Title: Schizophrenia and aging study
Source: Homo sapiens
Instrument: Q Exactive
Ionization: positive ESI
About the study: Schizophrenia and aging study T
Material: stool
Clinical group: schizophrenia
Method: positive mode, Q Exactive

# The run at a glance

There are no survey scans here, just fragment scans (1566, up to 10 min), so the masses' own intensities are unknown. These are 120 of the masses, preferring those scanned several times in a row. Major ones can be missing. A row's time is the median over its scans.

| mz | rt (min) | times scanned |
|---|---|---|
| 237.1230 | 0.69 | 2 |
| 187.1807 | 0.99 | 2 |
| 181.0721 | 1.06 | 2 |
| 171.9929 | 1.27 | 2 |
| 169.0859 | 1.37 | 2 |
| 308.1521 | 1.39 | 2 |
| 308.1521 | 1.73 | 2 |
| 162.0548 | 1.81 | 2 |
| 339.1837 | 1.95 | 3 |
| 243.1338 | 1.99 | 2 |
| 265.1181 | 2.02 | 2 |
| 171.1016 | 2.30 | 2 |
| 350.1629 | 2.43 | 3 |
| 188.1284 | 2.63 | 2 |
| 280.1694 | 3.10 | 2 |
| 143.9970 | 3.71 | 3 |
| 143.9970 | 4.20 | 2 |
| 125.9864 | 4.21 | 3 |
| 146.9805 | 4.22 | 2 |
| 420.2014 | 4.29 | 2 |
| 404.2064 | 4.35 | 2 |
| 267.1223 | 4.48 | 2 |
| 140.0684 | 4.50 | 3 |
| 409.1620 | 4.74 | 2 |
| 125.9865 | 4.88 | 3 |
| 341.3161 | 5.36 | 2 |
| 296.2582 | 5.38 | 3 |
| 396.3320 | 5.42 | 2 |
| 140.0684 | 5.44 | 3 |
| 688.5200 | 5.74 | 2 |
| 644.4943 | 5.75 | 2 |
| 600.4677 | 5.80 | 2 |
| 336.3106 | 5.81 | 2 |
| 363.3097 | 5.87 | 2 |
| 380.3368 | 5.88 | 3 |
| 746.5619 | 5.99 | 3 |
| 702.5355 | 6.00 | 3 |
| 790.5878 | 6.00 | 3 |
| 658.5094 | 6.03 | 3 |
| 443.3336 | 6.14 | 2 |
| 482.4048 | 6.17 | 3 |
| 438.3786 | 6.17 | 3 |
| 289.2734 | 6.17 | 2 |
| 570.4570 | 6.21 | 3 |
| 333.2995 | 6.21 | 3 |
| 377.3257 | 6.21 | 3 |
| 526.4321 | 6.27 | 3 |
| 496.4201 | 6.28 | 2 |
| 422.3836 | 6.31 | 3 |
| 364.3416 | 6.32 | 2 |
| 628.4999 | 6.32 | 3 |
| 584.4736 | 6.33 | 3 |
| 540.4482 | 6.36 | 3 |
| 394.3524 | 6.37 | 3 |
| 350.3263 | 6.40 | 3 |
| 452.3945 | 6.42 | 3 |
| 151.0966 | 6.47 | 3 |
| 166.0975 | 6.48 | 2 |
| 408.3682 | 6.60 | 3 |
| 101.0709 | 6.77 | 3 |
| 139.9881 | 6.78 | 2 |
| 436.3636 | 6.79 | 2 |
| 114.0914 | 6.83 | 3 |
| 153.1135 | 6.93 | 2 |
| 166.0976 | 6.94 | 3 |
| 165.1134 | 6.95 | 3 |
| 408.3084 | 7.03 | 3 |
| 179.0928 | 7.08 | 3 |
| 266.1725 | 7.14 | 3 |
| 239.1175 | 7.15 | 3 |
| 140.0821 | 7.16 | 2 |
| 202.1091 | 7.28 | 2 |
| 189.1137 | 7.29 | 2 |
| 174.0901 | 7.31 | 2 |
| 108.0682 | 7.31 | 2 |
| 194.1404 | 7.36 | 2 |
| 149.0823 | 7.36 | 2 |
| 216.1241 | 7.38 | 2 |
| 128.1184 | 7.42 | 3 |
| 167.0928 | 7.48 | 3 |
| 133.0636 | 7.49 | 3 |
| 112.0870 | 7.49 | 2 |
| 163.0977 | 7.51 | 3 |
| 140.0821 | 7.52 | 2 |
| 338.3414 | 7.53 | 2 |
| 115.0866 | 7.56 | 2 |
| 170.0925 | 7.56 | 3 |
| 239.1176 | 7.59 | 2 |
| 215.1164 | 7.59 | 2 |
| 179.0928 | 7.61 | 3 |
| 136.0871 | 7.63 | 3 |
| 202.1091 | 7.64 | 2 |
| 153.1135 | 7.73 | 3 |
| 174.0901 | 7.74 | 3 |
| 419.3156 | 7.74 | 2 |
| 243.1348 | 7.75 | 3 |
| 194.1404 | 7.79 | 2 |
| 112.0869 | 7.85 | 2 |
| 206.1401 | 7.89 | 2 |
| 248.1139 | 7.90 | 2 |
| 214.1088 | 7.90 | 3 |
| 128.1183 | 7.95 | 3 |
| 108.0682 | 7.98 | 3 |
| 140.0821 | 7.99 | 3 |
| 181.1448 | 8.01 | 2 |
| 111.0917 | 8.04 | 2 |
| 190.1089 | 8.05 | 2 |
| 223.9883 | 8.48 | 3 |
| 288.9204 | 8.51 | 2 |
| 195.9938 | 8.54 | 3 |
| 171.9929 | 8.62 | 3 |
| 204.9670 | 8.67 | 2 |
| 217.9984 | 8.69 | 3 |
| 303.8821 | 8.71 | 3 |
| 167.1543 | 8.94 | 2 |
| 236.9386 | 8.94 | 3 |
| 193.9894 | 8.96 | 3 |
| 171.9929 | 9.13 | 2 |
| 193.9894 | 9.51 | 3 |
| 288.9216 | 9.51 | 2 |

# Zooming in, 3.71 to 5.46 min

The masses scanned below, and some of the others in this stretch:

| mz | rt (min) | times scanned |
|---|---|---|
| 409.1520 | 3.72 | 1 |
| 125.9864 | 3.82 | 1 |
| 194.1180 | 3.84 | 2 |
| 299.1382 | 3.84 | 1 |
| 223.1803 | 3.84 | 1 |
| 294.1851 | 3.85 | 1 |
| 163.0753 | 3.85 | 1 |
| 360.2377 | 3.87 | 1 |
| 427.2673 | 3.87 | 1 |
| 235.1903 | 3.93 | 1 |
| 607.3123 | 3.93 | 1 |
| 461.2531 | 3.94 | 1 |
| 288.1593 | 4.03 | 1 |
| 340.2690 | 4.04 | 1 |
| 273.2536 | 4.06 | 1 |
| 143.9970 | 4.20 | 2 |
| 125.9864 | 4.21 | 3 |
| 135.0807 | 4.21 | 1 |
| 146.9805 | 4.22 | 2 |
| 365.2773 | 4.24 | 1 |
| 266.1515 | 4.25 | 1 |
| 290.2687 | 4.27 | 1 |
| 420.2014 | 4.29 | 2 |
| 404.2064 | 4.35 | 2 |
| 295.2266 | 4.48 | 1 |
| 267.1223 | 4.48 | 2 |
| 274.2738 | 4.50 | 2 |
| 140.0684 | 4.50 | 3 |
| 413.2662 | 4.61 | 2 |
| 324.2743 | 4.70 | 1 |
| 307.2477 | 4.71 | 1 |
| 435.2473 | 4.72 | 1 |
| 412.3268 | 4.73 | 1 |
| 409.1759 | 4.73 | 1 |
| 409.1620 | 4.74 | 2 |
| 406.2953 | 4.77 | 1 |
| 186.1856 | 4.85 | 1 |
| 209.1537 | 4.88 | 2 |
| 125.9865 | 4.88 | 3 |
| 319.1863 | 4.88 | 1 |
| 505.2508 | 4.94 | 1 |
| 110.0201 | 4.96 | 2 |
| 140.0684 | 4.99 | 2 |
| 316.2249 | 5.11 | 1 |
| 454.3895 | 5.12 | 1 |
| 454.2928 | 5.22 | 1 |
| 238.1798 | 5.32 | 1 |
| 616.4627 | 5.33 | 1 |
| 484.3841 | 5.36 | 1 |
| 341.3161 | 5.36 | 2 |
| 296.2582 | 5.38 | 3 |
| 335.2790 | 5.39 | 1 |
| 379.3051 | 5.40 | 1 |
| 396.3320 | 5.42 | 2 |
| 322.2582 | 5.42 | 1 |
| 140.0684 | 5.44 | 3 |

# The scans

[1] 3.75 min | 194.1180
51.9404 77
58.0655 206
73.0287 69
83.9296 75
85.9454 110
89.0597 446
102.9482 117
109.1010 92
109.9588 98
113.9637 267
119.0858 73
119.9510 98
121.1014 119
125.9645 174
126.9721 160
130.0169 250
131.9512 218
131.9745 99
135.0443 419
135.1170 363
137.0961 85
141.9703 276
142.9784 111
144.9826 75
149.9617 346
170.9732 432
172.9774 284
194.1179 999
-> Ion formula probably C11H16NO2+. This scan alone may not settle the call. Much of the strong signal is not assigned to this ion.

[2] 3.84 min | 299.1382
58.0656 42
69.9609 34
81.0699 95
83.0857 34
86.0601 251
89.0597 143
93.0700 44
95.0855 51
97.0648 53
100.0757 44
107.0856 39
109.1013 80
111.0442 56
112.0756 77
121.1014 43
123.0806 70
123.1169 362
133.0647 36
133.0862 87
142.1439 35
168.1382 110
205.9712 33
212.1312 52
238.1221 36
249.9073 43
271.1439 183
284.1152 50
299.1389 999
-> Ion formula probably C17H19N2O3+. This scan alone may not settle the call.
Peak formulas, by exact mass: 299.1389 = C17H19N2O3+ precursor | 284.1152 = C16H16N2O3+• | 271.1439 = C16H19N2O2+ (loss of CO) | 238.1221 = C16H16NO+ (loss of CH3NO2) | 212.1312 = C14H16N2+• | 133.0647 = C9H9O+ (loss of C8H10N2O2) | 123.1169 = C9H15+ (loss of C8H4N2O3) | 123.0806 = C8H11O+ (loss of C9H8N2O2) | 121.1014 = C9H13+ (loss of C8H6N2O3) | 112.0756 = C6H10NO+ (loss of C11H9NO2) | 111.0442 = C6H7O2+ (loss of C11H12N2O) | 109.1013 = C8H13+ (loss of C9H6N2O3) | 107.0856 = C8H11+ (loss of C9H8N2O3) | 100.0757 = C5H10NO+ (loss of C12H9NO2) | 97.0648 = C6H9O+ | 95.0855 = C7H11+ | 93.0700 = C7H9+ | 86.0601 = C4H8NO+ | 83.0857 = C6H11+ | 81.0699 = C6H9+ | 58.0656 = C3H8N+

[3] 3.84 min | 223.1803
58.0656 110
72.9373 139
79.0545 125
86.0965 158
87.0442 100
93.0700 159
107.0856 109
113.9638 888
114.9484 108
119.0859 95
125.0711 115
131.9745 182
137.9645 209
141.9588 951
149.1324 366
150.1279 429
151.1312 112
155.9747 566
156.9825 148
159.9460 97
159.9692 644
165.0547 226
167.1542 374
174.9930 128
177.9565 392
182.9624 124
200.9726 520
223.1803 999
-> Ion formula probably C13H23N2O+. This scan alone may not settle the call. Much of the strong signal is not assigned to this ion.

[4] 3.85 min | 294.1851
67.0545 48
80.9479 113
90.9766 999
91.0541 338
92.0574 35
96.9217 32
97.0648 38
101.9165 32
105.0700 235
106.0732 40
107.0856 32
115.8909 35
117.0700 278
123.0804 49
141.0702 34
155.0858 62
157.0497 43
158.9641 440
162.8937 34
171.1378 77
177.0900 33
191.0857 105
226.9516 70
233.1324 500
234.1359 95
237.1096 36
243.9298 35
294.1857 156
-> The ion is C20H24NO+.

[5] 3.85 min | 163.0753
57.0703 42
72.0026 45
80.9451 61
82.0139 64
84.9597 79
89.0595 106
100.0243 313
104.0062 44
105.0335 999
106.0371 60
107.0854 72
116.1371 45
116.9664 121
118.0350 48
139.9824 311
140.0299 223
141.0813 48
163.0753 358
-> The ion is C10H11O2+. Possibly formed in the source.

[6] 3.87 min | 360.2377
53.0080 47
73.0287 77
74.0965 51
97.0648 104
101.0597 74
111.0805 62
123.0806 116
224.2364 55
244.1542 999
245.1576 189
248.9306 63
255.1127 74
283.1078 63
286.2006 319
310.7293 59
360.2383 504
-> Ion formula probably C18H34NO6+. This scan alone may not settle the call.
Peak formulas, by exact mass: 360.2383 = C18H34NO6+ precursor | 286.2006 = C15H28NO4+ (loss of C3H6O2) | 244.1542 = C12H22NO4+ (loss of C6H12O2) | 123.0806 = C8H11O+ | 111.0805 = C7H11O+ | 101.0597 = C5H9O2+ | 97.0648 = C6H9O+ | 74.0965 = C4H12N+ | 73.0287 = C3H5O2+

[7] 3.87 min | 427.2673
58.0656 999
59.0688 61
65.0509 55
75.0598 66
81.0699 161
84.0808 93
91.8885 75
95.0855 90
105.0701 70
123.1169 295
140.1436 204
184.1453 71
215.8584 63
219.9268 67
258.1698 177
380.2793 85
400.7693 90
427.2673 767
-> The ion is C21H40NaO7+. This ion alone may not settle the call.

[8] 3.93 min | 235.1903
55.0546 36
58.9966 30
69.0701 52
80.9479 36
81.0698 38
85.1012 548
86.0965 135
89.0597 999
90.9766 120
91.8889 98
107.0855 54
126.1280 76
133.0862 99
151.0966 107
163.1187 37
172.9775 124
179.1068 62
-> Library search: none. Formula: undetermined. Fragments with one fitting formula: 151.0966 C6H15O4+, 133.0862 C6H13O3+, 126.1280 C8H16N+, 89.0597 C4H9O2+, 86.0965 C5H12N+, 85.1012 C6H13+.

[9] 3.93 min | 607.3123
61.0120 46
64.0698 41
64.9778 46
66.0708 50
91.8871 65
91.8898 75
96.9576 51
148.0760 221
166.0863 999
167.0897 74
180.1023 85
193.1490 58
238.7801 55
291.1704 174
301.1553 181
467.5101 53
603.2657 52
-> Ion formula probably C33H43N4O7+. Class: Tetrapyrroles and derivatives.
Peak formulas, by exact mass: 301.1553 = C17H21N2O3+ | 291.1704 = C16H23N2O3+ | 180.1023 = C10H14NO2+ | 166.0863 = C9H12NO2+ | 148.0760 = C9H10NO+

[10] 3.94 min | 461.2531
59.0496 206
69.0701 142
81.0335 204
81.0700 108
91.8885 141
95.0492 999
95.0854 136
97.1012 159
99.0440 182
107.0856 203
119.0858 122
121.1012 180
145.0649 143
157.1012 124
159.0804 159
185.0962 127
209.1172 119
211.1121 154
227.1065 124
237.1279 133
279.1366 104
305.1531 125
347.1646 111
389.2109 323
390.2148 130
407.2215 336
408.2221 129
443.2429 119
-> The ion is C26H37O7+.
Peak formulas, by exact mass: 443.2429 = C26H35O6+ (loss of H2O) | 407.2215 = C26H31O4+ (loss of 3 H2O) | 389.2109 = C26H29O3+ | 347.1646 = C23H23O3+ | 237.1279 = C17H17O+ | 227.1065 = C15H15O2+ | 211.1121 = C15H15O+ | 209.1172 = C12H17O3+ | 185.0962 = C13H13O+ | 159.0804 = C11H11O+ | 157.1012 = C12H13+ | 145.0649 = C10H9O+ | 121.1012 = C9H13+ | 119.0858 = C9H11+ | 107.0856 = C8H11+ | 99.0440 = C5H7O2+ | 97.1012 = C7H13+ | 95.0854 = C7H11+ | 95.0492 = C6H7O+ | 81.0700 = C6H9+ | 81.0335 = C5H5O+ | 69.0701 = C5H9+ | 59.0496 = C3H7O+

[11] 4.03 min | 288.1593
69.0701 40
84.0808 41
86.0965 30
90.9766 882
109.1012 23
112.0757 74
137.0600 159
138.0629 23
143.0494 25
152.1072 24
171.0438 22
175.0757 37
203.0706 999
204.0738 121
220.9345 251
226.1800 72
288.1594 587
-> The ion is C17H22NO3+.

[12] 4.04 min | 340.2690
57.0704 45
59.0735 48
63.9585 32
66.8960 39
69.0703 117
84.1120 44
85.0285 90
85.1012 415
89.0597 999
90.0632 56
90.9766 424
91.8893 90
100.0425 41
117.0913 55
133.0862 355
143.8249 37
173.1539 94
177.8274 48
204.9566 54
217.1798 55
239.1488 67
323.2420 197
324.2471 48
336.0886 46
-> Likely formula C16H34O6 ([M+NH4]+, ion C16H38NO6+). Class: Organooxygen compounds.
Candidates for C16H34O6 [M+NH4]+, with the chance of each: CCC(C)CCOCCOCCOCCOCCOCCO 0.24 | CC(C)CCCOCCOCCOCCOCCOCCO 0.15 | 2-[2-[2-[2-(2-hexoxyethoxy)ethoxy]ethoxy]ethoxy]ethanol, CCCCCCOCCOCCOCCOCCOCCO 0.10 | CCCC(C)COCCOCCOCCOCCOCCO 0.04 | not listed 0.47
Peak formulas, by exact mass: 239.1488 = C10H23O6+ (loss of C6H15N) | 173.1539 = C10H21O2+ | 133.0862 = C6H13O3+ | 117.0913 = C6H13O2+ | 89.0597 = C4H9O2+ | 85.1012 = C6H13+ | 85.0285 = C4H5O2+ | 69.0703 = C5H9+ | 57.0704 = C4H9+

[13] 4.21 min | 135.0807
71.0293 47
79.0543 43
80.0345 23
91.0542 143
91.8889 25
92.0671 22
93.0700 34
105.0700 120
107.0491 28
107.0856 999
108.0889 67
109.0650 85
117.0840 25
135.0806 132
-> Likely formula C9H10O ([M+H]+, ion C9H11O+). Class: Benzene and substituted derivatives.
Candidates for C9H10O [M+H]+, with the chance of each: 3,4-Dimethylbenzaldehyde, Cc1ccc(C=O)cc1C 0.15 | 2,4-Dimethylbenzaldehyde, Cc1ccc(C=O)c(C)c1 0.07 | 3,5-Dimethylbenzaldehyde, Cc1cc(C)cc(C=O)c1 0.04 | not listed 0.74
Peak formulas, by exact mass: 135.0806 = C9H11O+ precursor | 109.0650 = C7H9O+ (loss of C2H2) | 107.0856 = C8H11+ (loss of CO) | 105.0700 = C8H9+ (loss of CH2O) | 91.0542 = C7H7+ (loss of C2H4O) | 79.0543 = C6H7+ (loss of C3H4O)

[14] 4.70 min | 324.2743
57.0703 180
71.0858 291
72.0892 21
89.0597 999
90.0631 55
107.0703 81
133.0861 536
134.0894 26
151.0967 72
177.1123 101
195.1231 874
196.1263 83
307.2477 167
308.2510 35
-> Tentatively CCCCCCCCOCCOCCOCCOCCO (C16H34O5, [M+NH4]+). Class: Organooxygen compounds.
Candidates for C16H34O5 [M+NH4]+, with the chance of each: CCCCCCCCOCCOCCOCCOCCO 0.64 | not listed 0.36
Peak formulas, by exact mass: 307.2477 = C16H35O5+ (loss of NH3) | 195.1231 = C8H19O5+ (loss of C8H19N) | 177.1123 = C8H17O4+ | 151.0967 = C6H15O4+ (loss of C10H23NO) | 133.0861 = C6H13O3+ | 107.0703 = C4H11O3+ | 89.0597 = C4H9O2+ | 71.0858 = C5H11+ | 57.0703 = C4H9+

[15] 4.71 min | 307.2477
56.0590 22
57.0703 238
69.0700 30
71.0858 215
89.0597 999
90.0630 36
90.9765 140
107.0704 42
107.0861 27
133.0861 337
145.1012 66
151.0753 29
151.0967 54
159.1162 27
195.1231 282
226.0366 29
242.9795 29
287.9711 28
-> Comes out with scan 14, and the two masses fit one molecule, C16H34O5, as [M+NH4]+ there and [M+H]+ here. That would make the ion C16H35O5+.
Peak formulas, by exact mass: 195.1231 = C8H19O5+ (loss of C8H16) | 151.0967 = C6H15O4+ (loss of C10H20O) | 145.1012 = C11H13+ | 133.0861 = C6H13O3+ (loss of C10H22O2) | 107.0704 = C4H11O3+ | 89.0597 = C4H9O2+ | 71.0858 = C5H11+ | 57.0703 = C4H9+

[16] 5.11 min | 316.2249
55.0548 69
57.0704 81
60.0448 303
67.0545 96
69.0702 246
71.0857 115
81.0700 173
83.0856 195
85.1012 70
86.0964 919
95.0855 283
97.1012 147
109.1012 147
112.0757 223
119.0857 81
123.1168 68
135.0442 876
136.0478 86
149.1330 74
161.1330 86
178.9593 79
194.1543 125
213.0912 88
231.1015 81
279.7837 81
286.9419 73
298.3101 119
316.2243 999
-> The ion is C18H31NNaO2+. This ion alone may not settle the call.
Peak formulas, by exact mass: 316.2243 = C18H31NNaO2+ precursor | 194.1543 = C12H20NO+ (loss of C6H11NaO) | 161.1330 = C12H17+ (loss of C6H14NNaO2) | 149.1330 = C11H17+ (loss of C7H14NNaO2) | 135.0442 = C8H7O2+ | 123.1168 = C9H15+ (loss of C9H16NNaO2) | 119.0857 = C9H11+ (loss of C9H20NNaO2) | 112.0757 = C6H10NO+ | 109.1012 = C8H13+ | 97.1012 = C7H13+ | 95.0855 = C7H11+ | 86.0964 = C5H12N+ | 85.1012 = C6H13+ | 83.0856 = C6H11+ | 81.0700 = C6H9+ | 71.0857 = C5H11+ | 69.0702 = C5H9+ | 67.0545 = C5H7+ | 60.0448 = C2H6NO+ | 57.0704 = C4H9+ | 55.0548 = C4H7+

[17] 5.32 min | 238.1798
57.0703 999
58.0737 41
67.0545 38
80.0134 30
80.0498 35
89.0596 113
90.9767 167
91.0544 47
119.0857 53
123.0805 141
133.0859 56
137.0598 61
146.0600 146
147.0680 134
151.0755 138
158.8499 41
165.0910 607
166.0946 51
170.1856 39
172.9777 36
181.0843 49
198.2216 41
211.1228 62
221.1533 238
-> The ion is C14H24NO2+.
Peak formulas, by exact mass: 221.1533 = C14H21O2+ (loss of NH3) | 165.0910 = C10H13O2+ (loss of C4H11N) | 151.0755 = C9H11O2+ (loss of C5H13N) | 137.0598 = C8H9O2+ (loss of C6H15N) | 123.0805 = C8H11O+ (loss of C6H13NO) | 119.0857 = C9H11+ (loss of C5H13NO2) | 91.0544 = C7H7+ (loss of C7H17NO2) | 57.0703 = C4H9+ (loss of C10H15NO2)

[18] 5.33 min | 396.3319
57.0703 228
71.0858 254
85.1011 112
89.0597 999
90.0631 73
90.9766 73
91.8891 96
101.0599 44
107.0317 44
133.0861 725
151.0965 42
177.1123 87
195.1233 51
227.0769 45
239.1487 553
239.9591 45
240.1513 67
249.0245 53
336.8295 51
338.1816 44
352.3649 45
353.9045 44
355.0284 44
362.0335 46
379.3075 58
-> Likely formula C20H42O6 ([M+NH4]+, ion C20H46NO6+). Class: Organooxygen compounds.
Candidates for C20H42O6 [M+NH4]+, with the chance of each: 2-[2-[2-[2-(2-decoxyethoxy)ethoxy]ethoxy]ethoxy]ethanol, CCCCCCCCCCOCCOCCOCCOCCOCCO 0.52 | CCCCC(C)CCCCOCCOCCOCCOCCOCCO 0.06 | CCCCCCC(C)CCOCCOCCOCCOCCOCCO 0.05 | CC(C)CCCCCCCOCCOCCOCCOCCOCCO 0.04 | CCCCCC(C)CCCOCCOCCOCCOCCOCCO 0.04 | not listed 0.29
Peak formulas, by exact mass: 239.1487 = C10H23O6+ (loss of C10H23N) | 195.1233 = C8H19O5+ | 177.1123 = C8H17O4+ | 151.0965 = C6H15O4+ | 133.0861 = C6H13O3+ | 101.0599 = C5H9O2+ | 89.0597 = C4H9O2+ | 85.1011 = C6H13+ | 71.0858 = C5H11+ | 57.0703 = C4H9+

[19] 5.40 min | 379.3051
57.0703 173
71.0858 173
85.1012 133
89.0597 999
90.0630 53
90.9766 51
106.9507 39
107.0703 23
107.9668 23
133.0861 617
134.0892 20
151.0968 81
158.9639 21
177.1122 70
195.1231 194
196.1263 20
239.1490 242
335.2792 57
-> Elutes with scan 18, and together they fit one molecule, C20H42O6, as [M+NH4]+ there and [M+H]+ here. Tentatively 2-[2-[2-[2-(2-decoxyethoxy)ethoxy]ethoxy]ethoxy]ethanol, CCCCCCCCCCOCCOCCOCCOCCOCCO or a related isomer (C20H42O6, [M+H]+). Class: Organooxygen compounds.
Peak formulas, by exact mass: 335.2792 = C18H39O5+ (loss of C2H4O) | 239.1490 = C10H23O6+ (loss of C10H20) | 195.1231 = C8H19O5+ (loss of C12H24O) | 177.1122 = C8H17O4+ | 151.0968 = C6H15O4+ | 133.0861 = C6H13O3+ | 89.0597 = C4H9O2+ | 85.1012 = C6H13+ | 71.0858 = C5H11+ | 57.0703 = C4H9+

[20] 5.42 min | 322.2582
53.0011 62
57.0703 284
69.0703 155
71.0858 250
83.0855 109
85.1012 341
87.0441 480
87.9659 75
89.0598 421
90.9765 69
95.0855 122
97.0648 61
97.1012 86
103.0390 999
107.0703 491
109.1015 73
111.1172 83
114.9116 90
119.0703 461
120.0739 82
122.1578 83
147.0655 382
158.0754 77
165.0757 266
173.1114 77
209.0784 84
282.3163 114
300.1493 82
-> Likely formula C16H32O5 ([M+NH4]+, ion C16H36NO5+).
Candidates for C16H32O5 [M+NH4]+, with the chance of each: 2-[2-(2-decoxyethoxy)ethoxy]acetic acid, CCCCCCCCCCOCCOCCOCC(=O)O (in silico) 0.13 | not listed 0.87
Peak formulas, by exact mass: 165.0757 = C6H13O5+ (loss of C10H23N) | 147.0655 = C6H11O4+ | 119.0703 = C5H11O3+ | 111.1172 = C8H15+ | 109.1015 = C8H13+ | 107.0703 = C4H11O3+ | 103.0390 = C4H7O3+ | 97.1012 = C7H13+ | 97.0648 = C6H9O+ | 95.0855 = C7H11+ | 89.0598 = C4H9O2+ | 87.0441 = C4H7O2+ | 85.1012 = C6H13+ | 83.0855 = C6H11+ | 71.0858 = C5H11+ | 69.0703 = C5H9+ | 57.0703 = C4H9+

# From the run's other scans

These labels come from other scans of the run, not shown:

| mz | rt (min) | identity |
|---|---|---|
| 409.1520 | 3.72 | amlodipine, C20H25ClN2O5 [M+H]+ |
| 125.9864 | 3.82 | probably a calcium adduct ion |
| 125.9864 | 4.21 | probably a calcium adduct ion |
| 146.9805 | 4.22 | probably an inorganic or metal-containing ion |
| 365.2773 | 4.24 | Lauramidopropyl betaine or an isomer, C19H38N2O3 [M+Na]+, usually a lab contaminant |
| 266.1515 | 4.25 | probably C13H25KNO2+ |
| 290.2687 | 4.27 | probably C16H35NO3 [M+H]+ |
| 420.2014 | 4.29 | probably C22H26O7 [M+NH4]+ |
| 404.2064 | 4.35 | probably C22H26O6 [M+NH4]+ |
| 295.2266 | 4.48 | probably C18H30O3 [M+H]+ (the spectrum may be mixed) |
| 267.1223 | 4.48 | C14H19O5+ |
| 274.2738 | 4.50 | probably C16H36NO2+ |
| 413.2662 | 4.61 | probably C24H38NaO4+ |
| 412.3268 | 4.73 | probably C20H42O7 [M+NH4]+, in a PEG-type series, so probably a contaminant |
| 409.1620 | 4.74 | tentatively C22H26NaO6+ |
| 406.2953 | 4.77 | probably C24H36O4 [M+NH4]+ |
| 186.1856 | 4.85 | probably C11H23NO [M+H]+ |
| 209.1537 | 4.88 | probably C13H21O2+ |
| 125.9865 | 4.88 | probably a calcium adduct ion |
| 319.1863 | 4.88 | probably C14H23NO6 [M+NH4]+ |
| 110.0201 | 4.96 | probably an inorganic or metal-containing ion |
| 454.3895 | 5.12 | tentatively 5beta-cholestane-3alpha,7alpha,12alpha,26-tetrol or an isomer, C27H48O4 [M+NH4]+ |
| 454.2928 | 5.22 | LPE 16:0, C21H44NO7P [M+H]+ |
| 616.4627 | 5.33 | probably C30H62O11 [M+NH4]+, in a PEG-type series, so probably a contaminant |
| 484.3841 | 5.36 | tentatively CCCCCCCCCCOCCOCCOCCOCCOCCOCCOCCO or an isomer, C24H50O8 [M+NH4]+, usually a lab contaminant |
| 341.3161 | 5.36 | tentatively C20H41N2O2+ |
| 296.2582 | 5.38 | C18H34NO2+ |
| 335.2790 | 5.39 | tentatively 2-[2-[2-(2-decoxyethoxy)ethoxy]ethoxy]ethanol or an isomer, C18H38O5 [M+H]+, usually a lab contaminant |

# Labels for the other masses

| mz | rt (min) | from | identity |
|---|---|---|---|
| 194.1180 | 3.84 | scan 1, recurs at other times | tentatively C11H16NO2+ (the spectrum may be mixed) (perhaps background, or a peak's tail) |
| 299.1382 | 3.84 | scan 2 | tentatively C17H19N2O3+ |
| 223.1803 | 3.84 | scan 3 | tentatively C13H23N2O+ (the spectrum may be mixed) |
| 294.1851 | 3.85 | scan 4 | probably C20H24NO+ |
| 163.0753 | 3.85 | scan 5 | probably C10H11O2+ |
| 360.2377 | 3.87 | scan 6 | tentatively C18H34NO6+ |
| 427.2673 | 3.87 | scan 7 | probably C21H40NaO7+ |
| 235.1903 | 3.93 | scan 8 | unassigned |
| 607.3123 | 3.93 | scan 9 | tentatively C33H43N4O7+ |
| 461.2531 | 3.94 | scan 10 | C26H37O7+ |
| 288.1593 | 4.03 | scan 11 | probably C17H22NO3+ |
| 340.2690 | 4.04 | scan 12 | probably C16H34O6 [M+NH4]+ |
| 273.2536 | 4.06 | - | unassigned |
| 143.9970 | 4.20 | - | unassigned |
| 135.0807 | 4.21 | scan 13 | probably C9H10O [M+H]+ |
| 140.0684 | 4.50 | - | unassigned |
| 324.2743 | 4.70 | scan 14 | tentatively CCCCCCCCOCCOCCOCCOCCO, C16H34O5 [M+NH4]+, usually a lab contaminant |
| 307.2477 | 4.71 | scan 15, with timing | probably [M+H]+ of the molecule that gives 324.2743 (tentatively CCCCCCCCOCCOCCOCCOCCO), usually a lab contaminant |
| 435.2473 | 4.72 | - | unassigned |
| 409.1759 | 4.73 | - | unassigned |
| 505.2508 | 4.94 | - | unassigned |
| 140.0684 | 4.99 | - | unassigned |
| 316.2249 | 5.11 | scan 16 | probably C18H31NNaO2+ |
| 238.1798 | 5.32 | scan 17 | C14H24NO2+ |
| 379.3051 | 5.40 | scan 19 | tentatively 2-[2-[2-[2-(2-decoxyethoxy)ethoxy]ethoxy]ethoxy]ethanol or an isomer, C20H42O6 [M+H]+, usually a lab contaminant |
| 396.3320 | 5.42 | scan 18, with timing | probably [M+NH4]+ of the molecule that gives 379.3051 (C20H42O6), usually a lab contaminant |
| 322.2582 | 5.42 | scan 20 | probably C16H32O5 [M+NH4]+ |
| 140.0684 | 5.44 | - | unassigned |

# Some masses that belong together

- At 4.70 min, 2 masses probably come from one molecule, tentatively CCCCCCCCOCCOCCOCCOCCO (C16H34O5), usually a lab contaminant: 324.2743 [M+NH4]+ and 307.2477 [M+H]+.
- At 5.40 min, 2 masses probably come from one molecule, tentatively 2-[2-[2-[2-(2-decoxyethoxy)ethoxy]ethoxy]ethoxy]ethanol or an isomer (C20H42O6), usually a lab contaminant: 379.3051 [M+H]+ and 396.3320 [M+NH4]+.